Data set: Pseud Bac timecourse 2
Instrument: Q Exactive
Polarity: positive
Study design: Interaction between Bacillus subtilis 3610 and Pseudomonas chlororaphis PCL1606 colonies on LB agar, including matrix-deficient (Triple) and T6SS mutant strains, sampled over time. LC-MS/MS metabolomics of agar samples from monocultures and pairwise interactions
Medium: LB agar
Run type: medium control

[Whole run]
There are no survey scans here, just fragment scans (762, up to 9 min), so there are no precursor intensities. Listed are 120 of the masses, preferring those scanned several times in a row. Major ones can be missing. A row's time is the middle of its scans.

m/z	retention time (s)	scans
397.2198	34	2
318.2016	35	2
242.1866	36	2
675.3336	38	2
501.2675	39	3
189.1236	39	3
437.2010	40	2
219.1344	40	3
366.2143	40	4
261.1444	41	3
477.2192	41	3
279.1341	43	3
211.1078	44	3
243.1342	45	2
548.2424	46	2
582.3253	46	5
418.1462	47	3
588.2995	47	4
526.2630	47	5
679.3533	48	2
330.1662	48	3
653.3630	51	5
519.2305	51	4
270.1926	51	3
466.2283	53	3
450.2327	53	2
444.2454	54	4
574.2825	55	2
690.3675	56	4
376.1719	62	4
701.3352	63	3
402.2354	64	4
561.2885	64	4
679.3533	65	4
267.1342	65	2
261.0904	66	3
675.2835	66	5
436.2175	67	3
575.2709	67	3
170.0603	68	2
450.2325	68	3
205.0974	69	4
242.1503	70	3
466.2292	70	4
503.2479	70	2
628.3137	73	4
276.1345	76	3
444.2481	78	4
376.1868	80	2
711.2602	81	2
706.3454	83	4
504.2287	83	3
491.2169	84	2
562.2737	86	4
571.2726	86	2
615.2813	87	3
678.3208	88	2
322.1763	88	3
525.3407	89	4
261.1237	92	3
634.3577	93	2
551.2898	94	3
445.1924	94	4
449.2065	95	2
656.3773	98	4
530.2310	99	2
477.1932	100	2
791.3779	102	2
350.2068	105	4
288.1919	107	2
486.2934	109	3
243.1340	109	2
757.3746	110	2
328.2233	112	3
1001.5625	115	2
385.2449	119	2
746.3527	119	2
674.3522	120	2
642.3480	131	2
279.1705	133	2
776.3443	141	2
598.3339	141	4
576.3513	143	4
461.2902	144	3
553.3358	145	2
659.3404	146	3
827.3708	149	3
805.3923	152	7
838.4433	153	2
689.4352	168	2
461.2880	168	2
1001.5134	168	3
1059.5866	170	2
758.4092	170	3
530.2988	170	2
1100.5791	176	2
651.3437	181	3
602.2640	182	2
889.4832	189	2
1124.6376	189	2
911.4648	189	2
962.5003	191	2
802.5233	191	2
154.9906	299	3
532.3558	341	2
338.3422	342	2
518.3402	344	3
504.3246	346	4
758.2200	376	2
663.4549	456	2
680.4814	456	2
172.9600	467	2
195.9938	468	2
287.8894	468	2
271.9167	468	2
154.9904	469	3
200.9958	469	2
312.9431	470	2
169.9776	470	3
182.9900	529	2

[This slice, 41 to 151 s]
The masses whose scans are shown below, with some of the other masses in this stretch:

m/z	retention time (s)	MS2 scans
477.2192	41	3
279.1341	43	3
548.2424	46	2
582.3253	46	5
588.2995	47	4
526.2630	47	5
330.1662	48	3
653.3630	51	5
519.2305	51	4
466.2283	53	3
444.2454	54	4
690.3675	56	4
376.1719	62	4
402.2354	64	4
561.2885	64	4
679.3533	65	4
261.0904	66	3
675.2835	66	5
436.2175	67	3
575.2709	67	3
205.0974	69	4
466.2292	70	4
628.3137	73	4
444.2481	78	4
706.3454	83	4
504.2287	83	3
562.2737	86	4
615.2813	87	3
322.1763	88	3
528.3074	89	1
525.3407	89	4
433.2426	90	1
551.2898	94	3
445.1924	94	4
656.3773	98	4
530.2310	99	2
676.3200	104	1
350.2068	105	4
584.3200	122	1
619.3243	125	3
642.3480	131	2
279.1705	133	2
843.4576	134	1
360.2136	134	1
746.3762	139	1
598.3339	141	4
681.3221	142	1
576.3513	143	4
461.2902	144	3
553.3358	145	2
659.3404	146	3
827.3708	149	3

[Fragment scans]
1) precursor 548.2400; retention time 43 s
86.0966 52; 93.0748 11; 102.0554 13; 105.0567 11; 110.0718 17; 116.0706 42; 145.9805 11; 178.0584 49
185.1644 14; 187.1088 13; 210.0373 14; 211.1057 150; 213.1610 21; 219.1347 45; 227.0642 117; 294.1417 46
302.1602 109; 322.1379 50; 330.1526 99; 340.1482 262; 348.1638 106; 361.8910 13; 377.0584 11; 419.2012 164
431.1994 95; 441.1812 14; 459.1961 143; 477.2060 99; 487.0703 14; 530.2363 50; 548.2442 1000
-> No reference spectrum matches. No formula scored well. Low-mass fragments fit 116.0706 C5H10NO2+, 86.0966 C5H12N+.

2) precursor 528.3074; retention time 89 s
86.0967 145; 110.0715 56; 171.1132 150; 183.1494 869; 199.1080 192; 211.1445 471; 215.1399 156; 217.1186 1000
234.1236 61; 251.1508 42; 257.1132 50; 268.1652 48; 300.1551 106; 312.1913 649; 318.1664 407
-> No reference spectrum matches. Tentative formulas, best first: C29H42N3O6+ 0.37. Low-mass fragments fit 171.1132 C8H15N2O2+, 110.0715 C5H8N3+, 86.0967 C5H12N+.

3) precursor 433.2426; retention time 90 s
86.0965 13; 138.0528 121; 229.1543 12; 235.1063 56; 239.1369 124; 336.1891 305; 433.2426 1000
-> [M+Na]+ of C20H34N4O5; a weak lead is CC(C)C(N)C(=O)NC(C(=O)N1CCCC1C(=O)N1CCCC1C(=O)O)C(C)C or something close to it. Likely class: Polypeptides.
Peak formulas, by exact mass: 86.0965 = C5H12N+; 138.0528 = C5H9NNaO2+; 229.1543 = C11H21N2O3+; 235.1063 = C10H16N2NaO3+ (loss of C10H18N2O2); 239.1369 = C10H20N2NaO3+ (loss of C10H14N2O2); 336.1891 = C15H27N3NaO4+ (loss of C5H7NO); 433.2426 = C20H34N4NaO5+ (precursor)

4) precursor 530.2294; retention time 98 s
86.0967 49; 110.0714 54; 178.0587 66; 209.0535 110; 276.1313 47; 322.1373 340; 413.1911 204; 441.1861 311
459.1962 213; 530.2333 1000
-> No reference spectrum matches. No formula scored well. Low-mass fragments fit 110.0714 C5H8N3+, 86.0967 C5H12N+.

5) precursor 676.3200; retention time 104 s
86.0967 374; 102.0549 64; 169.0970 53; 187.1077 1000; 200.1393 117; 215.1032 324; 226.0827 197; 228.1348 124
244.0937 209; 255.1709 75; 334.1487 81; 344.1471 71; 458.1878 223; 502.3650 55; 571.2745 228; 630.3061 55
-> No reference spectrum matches. No formula scored well. Low-mass fragments fit 102.0549 C4H8NO2+, 86.0967 C5H12N+.

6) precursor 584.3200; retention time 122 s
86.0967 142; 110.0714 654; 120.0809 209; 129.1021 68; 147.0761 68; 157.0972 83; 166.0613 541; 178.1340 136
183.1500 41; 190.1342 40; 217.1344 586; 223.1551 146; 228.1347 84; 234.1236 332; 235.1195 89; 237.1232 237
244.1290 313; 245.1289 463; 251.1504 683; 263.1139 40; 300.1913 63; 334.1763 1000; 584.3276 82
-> Likely formula C29H41N7O6 ([M+H]+, ion C29H42N7O6+).
Peak formulas, by exact mass: 86.0967 = C5H12N+; 110.0714 = C5H8N3+; 120.0809 = C8H10N+; 129.1021 = C6H13N2O+; 147.0761 = C5H11N2O3+; 157.0972 = C7H13N2O2+; 166.0613 = C7H8N3O2+; 178.1340 = C10H16N3+; 183.1500 = C10H19N2O+; 190.1342 = C11H16N3+; 217.1344 = C13H17N2O+; 228.1347 = C10H18N3O3+; 234.1236 = C12H16N3O2+; 235.1195 = C11H15N4O2+; 237.1232 = C12H17N2O3+; 244.1290 = C10H18N3O4+; 245.1289 = C14H17N2O2+; 251.1504 = C12H19N4O2+; 263.1139 = C12H15N4O3+; 300.1913 = C14H26N3O4+
Ranked candidates for C29H41N7O6 [M+H]+: CCC(C)C(N)C(=O)NC(Cc1cnc[nH]1)C(=O)N1CCCC1C(=O)NC(Cc1ccccc1)C(=O)NC(C)C(=O)O 0.18; CC(C)CC(NC(=O)C(N)Cc1cnc[nH]1)C(=O)NC(Cc1ccccc1)C(=O)N1CCCC1C(=O)NC(C)C(=O)O (in silico) 0.03; other 0.79

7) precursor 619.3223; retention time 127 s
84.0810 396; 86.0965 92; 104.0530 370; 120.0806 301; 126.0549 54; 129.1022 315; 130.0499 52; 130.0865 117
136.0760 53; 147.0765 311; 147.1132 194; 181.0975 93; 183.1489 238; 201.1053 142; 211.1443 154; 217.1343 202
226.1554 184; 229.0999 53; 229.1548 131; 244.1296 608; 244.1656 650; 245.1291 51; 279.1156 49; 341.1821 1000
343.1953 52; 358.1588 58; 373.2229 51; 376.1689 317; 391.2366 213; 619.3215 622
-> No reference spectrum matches. No formula scored well. Low-mass fragments fit 147.1132 C6H15N2O2+, 147.0765 C5H11N2O3+, 136.0760 C8H10NO+, 130.0865 C6H12NO2+, 130.0499 C5H8NO3+, 129.1022 C6H13N2O+, 126.0549 C6H8NO2+, 120.0806 C8H10N+, 86.0965 C5H12N+, 84.0810 C5H10N+.

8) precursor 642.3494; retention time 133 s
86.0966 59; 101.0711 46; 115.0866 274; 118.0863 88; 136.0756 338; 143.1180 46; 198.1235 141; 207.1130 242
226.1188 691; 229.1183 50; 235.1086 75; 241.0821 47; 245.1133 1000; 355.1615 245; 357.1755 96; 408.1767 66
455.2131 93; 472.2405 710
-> Likely formula C28H47N7O10 ([M+H]+, ion C28H48N7O10+). A better scan would help confirm this.
Peak formulas, by exact mass: 86.0966 = C5H12N+; 101.0711 = C4H9N2O+; 115.0866 = C5H11N2O+; 118.0863 = C5H12NO2+; 136.0756 = C8H10NO+; 143.1180 = C7H15N2O+; 198.1235 = C9H16N3O2+; 207.1130 = C11H15N2O2+; 226.1188 = C10H16N3O3+; 229.1183 = C10H17N2O4+; 235.1086 = C12H15N2O3+; 241.0821 = C10H13N2O5+; 245.1133 = C10H17N2O5+; 408.1767 = C19H26N3O7+; 455.2131 = C20H31N4O8+ (loss of C8H17N3O2); 472.2405 = C20H34N5O8+ (loss of C8H14N2O2)

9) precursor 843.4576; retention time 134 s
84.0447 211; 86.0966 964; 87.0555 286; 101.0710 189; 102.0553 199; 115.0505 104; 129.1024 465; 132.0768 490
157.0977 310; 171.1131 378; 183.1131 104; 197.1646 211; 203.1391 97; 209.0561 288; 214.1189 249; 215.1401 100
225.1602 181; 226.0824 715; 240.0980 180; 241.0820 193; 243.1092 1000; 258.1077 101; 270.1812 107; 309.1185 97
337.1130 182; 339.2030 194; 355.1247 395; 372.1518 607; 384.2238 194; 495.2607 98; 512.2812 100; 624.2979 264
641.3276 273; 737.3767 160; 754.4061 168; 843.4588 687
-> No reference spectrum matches. No formula scored well. Low-mass fragments fit 171.1131 C8H15N2O2+, 157.0977 C7H13N2O2+, 129.1024 C6H13N2O+, 115.0505 C4H7N2O2+, 102.0553 C4H8NO2+, 101.0710 C4H9N2O+, 87.0555 C3H7N2O+, 86.0966 C5H12N+, 84.0447 C4H6NO+.

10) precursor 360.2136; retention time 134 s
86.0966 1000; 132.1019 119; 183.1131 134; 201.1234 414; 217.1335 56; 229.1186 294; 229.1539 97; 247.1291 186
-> Likely formula C16H29N3O6 ([M+H]+, ion C16H30N3O6+).
Peak formulas, by exact mass: 86.0966 = C5H12N+; 132.1019 = C6H14NO2+; 183.1131 = C9H15N2O2+ (loss of C7H15NO4); 201.1234 = C9H17N2O3+ (loss of C7H13NO3); 217.1335 = C13H17N2O+; 229.1186 = C10H17N2O4+ (loss of C6H13NO2); 229.1539 = C11H21N2O3+ (loss of C5H9NO3); 247.1291 = C10H19N2O5+ (loss of C6H11NO)
Ranked candidates for C16H29N3O6 [M+H]+: Ile-Asp-Ile, CCC(C)C(N)C(=O)NC(CC(=O)O)C(=O)NC(C(=O)O)C(C)CC 0.13; Leu-Asp-Ile, CCC(C)C(NC(=O)C(CC(=O)O)NC(=O)C(N)CC(C)C)C(=O)O 0.08; Ile-Asp-Leu, CCC(C)C(N)C(=O)NC(CC(=O)O)C(=O)NC(CC(C)C)C(=O)O 0.06; Leu-Asp-Leu, CC(C)CC(N)C(=O)NC(CC(=O)O)C(=O)NC(CC(C)C)C(=O)O 0.06; other 0.67

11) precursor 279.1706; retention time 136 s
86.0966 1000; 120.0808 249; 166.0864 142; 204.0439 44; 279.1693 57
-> [M+H]+ of C15H22N2O3; a weak lead is H-Leu-Phe-OH, CC(C)CC(N)C(=O)NC(Cc1ccccc1)C(=O)O or something close to it. Likely class: Carboxylic acids and derivatives.
Peak formulas, by exact mass: 86.0966 = C5H12N+ (loss of C10H11NO3); 120.0808 = C8H10N+ (loss of C7H13NO3); 166.0864 = C9H12NO2+ (loss of C6H11NO); 279.1693 = C15H23N2O3+ (precursor)

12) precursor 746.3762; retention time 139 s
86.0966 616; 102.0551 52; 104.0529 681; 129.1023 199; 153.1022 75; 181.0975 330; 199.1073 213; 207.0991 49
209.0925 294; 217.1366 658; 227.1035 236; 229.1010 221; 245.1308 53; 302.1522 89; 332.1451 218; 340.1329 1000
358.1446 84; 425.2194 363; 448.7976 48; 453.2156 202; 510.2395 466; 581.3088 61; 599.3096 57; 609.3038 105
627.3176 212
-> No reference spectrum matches. No formula scored well. Low-mass fragments fit 153.1022 C8H13N2O+, 129.1023 C6H13N2O+, 102.0551 C4H8NO2+, 86.0966 C5H12N+.

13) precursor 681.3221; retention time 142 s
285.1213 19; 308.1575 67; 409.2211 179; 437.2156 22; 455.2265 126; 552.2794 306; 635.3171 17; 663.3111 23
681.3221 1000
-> [M+Na]+ of C32H46N6O9; a weak lead is CC(NC(=O)C(N)C(C)C)C(=O)N1CCCC1C(=O)NC(Cc1ccccc1)C(=O)N1CCCC1C(=O)NC(CCC(=O)O)C(=O)O or something close to it.
Peak formulas, by exact mass: 285.1213 = C14H18N2NaO3+; 552.2794 = C27H39N5NaO6+ (loss of C5H7NO3); 635.3171 = C31H44N6NaO7+ (loss of CH2O2); 663.3111 = C32H44N6NaO8+ (loss of H2O); 681.3221 = C32H46N6NaO9+ (precursor)
Ranked candidates for C32H46N6O9 [M+Na]+: CC(NC(=O)C(N)C(C)C)C(=O)N1CCCC1C(=O)NC(Cc1ccccc1)C(=O)N1CCCC1C(=O)NC(CCC(=O)O)C(=O)O 0.35; other 0.65

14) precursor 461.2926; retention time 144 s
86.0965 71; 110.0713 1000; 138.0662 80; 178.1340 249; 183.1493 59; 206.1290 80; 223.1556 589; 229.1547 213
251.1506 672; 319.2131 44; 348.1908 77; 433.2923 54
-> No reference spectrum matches. No formula scored well. Low-mass fragments fit 138.0662 C6H8N3O+, 110.0713 C5H8N3+, 86.0965 C5H12N+.

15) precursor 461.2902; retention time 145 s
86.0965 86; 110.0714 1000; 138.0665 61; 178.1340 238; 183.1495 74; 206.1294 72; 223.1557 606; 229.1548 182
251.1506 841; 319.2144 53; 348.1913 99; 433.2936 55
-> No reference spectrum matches. No formula scored well. Low-mass fragments fit 138.0665 C6H8N3O+, 110.0714 C5H8N3+, 86.0965 C5H12N+.

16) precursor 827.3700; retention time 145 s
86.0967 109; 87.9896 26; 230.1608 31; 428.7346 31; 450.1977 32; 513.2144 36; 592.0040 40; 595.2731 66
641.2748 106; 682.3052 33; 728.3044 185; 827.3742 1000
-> Likely formula C37H56N8O10S ([M+Na]+, ion C37H56N8NaO10S+). This ion alone may not settle the call.
Peak formulas, by exact mass: 86.0967 = C5H12N+; 230.1608 = C9H20N5O2+; 827.3742 = C37H56N8NaO10S+ (precursor)

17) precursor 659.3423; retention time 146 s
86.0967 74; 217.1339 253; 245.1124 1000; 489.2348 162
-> Comes out with scan 13, and the two masses fit one molecule, C32H46N6O9, as [M+Na]+ there and [M+H]+ here. [M+H]+ of C32H46N6O9; a weak lead is CC(NC(=O)C(N)C(C)C)C(=O)N1CCCC1C(=O)NC(Cc1ccccc1)C(=O)N1CCCC1C(=O)NC(CCC(=O)O)C(=O)O or something close to it. Likely class: Carboxylic acids and derivatives.
Peak formulas, by exact mass: 86.0967 = C5H12N+; 217.1339 = C13H17N2O+; 245.1124 = C10H17N2O5+; 489.2348 = C24H33N4O7+ (loss of C8H14N2O2)
Ranked candidates for C32H46N6O9 [M+H]+: CC(NC(=O)C(N)C(C)C)C(=O)N1CCCC1C(=O)NC(Cc1ccccc1)C(=O)N1CCCC1C(=O)NC(CCC(=O)O)C(=O)O 0.35; CC(N)C(=O)NC(C(=O)N1CCCC1C(=O)NC(Cc1ccccc1)C(=O)N1CCCC1C(=O)NC(CCC(=O)O)C(=O)O)C(C)C (in silico) 0.06; other 0.59

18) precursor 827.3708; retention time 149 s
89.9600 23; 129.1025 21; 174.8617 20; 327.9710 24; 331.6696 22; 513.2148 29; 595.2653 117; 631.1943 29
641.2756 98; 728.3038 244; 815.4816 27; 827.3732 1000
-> Best ion formula, uncertain: C37H56N8NaO10S+. This ion alone may not settle the call.
Peak formulas, by exact mass: 129.1025 = C6H13N2O+; 631.1943 = C26H31N8O9S+; 728.3038 = C32H47N7NaO9S+ (loss of C5H9NO); 827.3732 = C37H56N8NaO10S+ (precursor)

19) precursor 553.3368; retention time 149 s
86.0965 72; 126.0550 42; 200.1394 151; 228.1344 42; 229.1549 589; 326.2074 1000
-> [M+H]+ of C26H44N6O7; a weak lead is CCC(C)C(NC(=O)C(N)CC(N)=O)C(=O)N1CCCC1C(=O)N1CCCC1C(=O)NC(CC(C)C)C(=O)O or something close to it.
Peak formulas, by exact mass: 86.0965 = C5H12N+; 126.0550 = C6H8NO2+; 200.1394 = C9H18N3O2+; 228.1344 = C10H18N3O3+; 229.1549 = C11H21N2O3+; 326.2074 = C16H28N3O4+

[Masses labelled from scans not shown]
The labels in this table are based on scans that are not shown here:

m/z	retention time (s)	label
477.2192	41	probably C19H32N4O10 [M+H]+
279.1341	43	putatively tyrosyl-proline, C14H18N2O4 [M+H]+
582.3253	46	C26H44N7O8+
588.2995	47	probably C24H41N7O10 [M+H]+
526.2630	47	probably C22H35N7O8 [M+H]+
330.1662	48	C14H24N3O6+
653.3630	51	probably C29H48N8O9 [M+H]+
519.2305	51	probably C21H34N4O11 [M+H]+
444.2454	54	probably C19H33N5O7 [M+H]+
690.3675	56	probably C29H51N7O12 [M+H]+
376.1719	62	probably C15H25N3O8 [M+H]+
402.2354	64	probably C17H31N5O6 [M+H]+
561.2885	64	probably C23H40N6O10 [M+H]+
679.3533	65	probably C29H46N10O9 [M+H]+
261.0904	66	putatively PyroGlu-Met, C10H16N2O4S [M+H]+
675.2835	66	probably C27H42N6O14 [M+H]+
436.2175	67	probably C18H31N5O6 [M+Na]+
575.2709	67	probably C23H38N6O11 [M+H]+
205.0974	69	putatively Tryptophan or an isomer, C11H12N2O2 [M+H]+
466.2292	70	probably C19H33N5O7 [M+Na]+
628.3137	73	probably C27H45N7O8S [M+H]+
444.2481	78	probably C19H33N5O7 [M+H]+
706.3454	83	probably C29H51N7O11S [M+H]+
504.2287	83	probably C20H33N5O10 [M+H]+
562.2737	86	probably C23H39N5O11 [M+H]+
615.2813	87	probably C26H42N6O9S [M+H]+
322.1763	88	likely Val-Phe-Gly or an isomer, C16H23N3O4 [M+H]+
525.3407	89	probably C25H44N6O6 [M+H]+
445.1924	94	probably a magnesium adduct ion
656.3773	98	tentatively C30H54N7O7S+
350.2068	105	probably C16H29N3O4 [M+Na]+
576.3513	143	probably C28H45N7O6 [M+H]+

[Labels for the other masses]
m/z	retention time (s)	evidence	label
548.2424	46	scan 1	not assigned
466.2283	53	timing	probably [M+Na]+ of the molecule that gives 444.2454 (C19H33N5O7)
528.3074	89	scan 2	not assigned
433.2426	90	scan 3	tentatively CC(C)C(N)C(=O)NC(C(=O)N1CCCC1C(=O)N1CCCC1C(=O)O)C(C)C or an isomer, C20H34N4O5 [M+Na]+
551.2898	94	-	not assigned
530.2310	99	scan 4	not assigned
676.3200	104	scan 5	not assigned
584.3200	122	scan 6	probably C29H41N7O6 [M+H]+
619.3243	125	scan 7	not assigned
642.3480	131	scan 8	probably C28H47N7O10 [M+H]+
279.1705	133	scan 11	tentatively H-Leu-Phe-OH or an isomer, C15H22N2O3 [M+H]+
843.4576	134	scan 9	not assigned
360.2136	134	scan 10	probably C16H29N3O6 [M+H]+
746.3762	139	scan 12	not assigned
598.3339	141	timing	probably [M+Na]+ of the molecule that gives 576.3513 (C28H45N7O6)
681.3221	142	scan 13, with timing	probably [M+Na]+ of the molecule that gives 659.3404 (C32H46N6O9)
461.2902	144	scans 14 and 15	not assigned
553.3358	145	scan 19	tentatively CCC(C)C(NC(=O)C(N)CC(N)=O)C(=O)N1CCCC1C(=O)N1CCCC1C(=O)NC(CC(C)C)C(=O)O or an isomer, C26H44N6O7 [M+H]+
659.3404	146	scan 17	tentatively CC(NC(=O)C(N)C(C)C)C(=O)N1CCCC1C(=O)NC(Cc1ccccc1)C(=O)N1CCCC1C(=O)NC(CCC(=O)O)C(=O)O or an isomer, C32H46N6O9 [M+H]+
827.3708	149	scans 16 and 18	probably C37H56N8O10S [M+Na]+

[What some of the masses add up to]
- At 54 s, 2 masses probably come from one molecule, C19H33N5O7: 444.2454 [M+H]+ and 466.2283 [M+Na]+.
- At 143 s, 2 masses probably come from one molecule, C28H45N7O6: 576.3513 [M+H]+ and 598.3339 [M+Na]+.
- At 146 s, 2 masses probably come from one molecule, tentatively CC(NC(=O)C(N)C(C)C)C(=O)N1CCCC1C(=O)NC(Cc1ccccc1)C(=O)N1CCCC1C(=O)NC(CCC(=O)O)C(=O)O or an isomer (C32H46N6O9): 659.3404 [M+H]+ and 681.3221 [M+Na]+.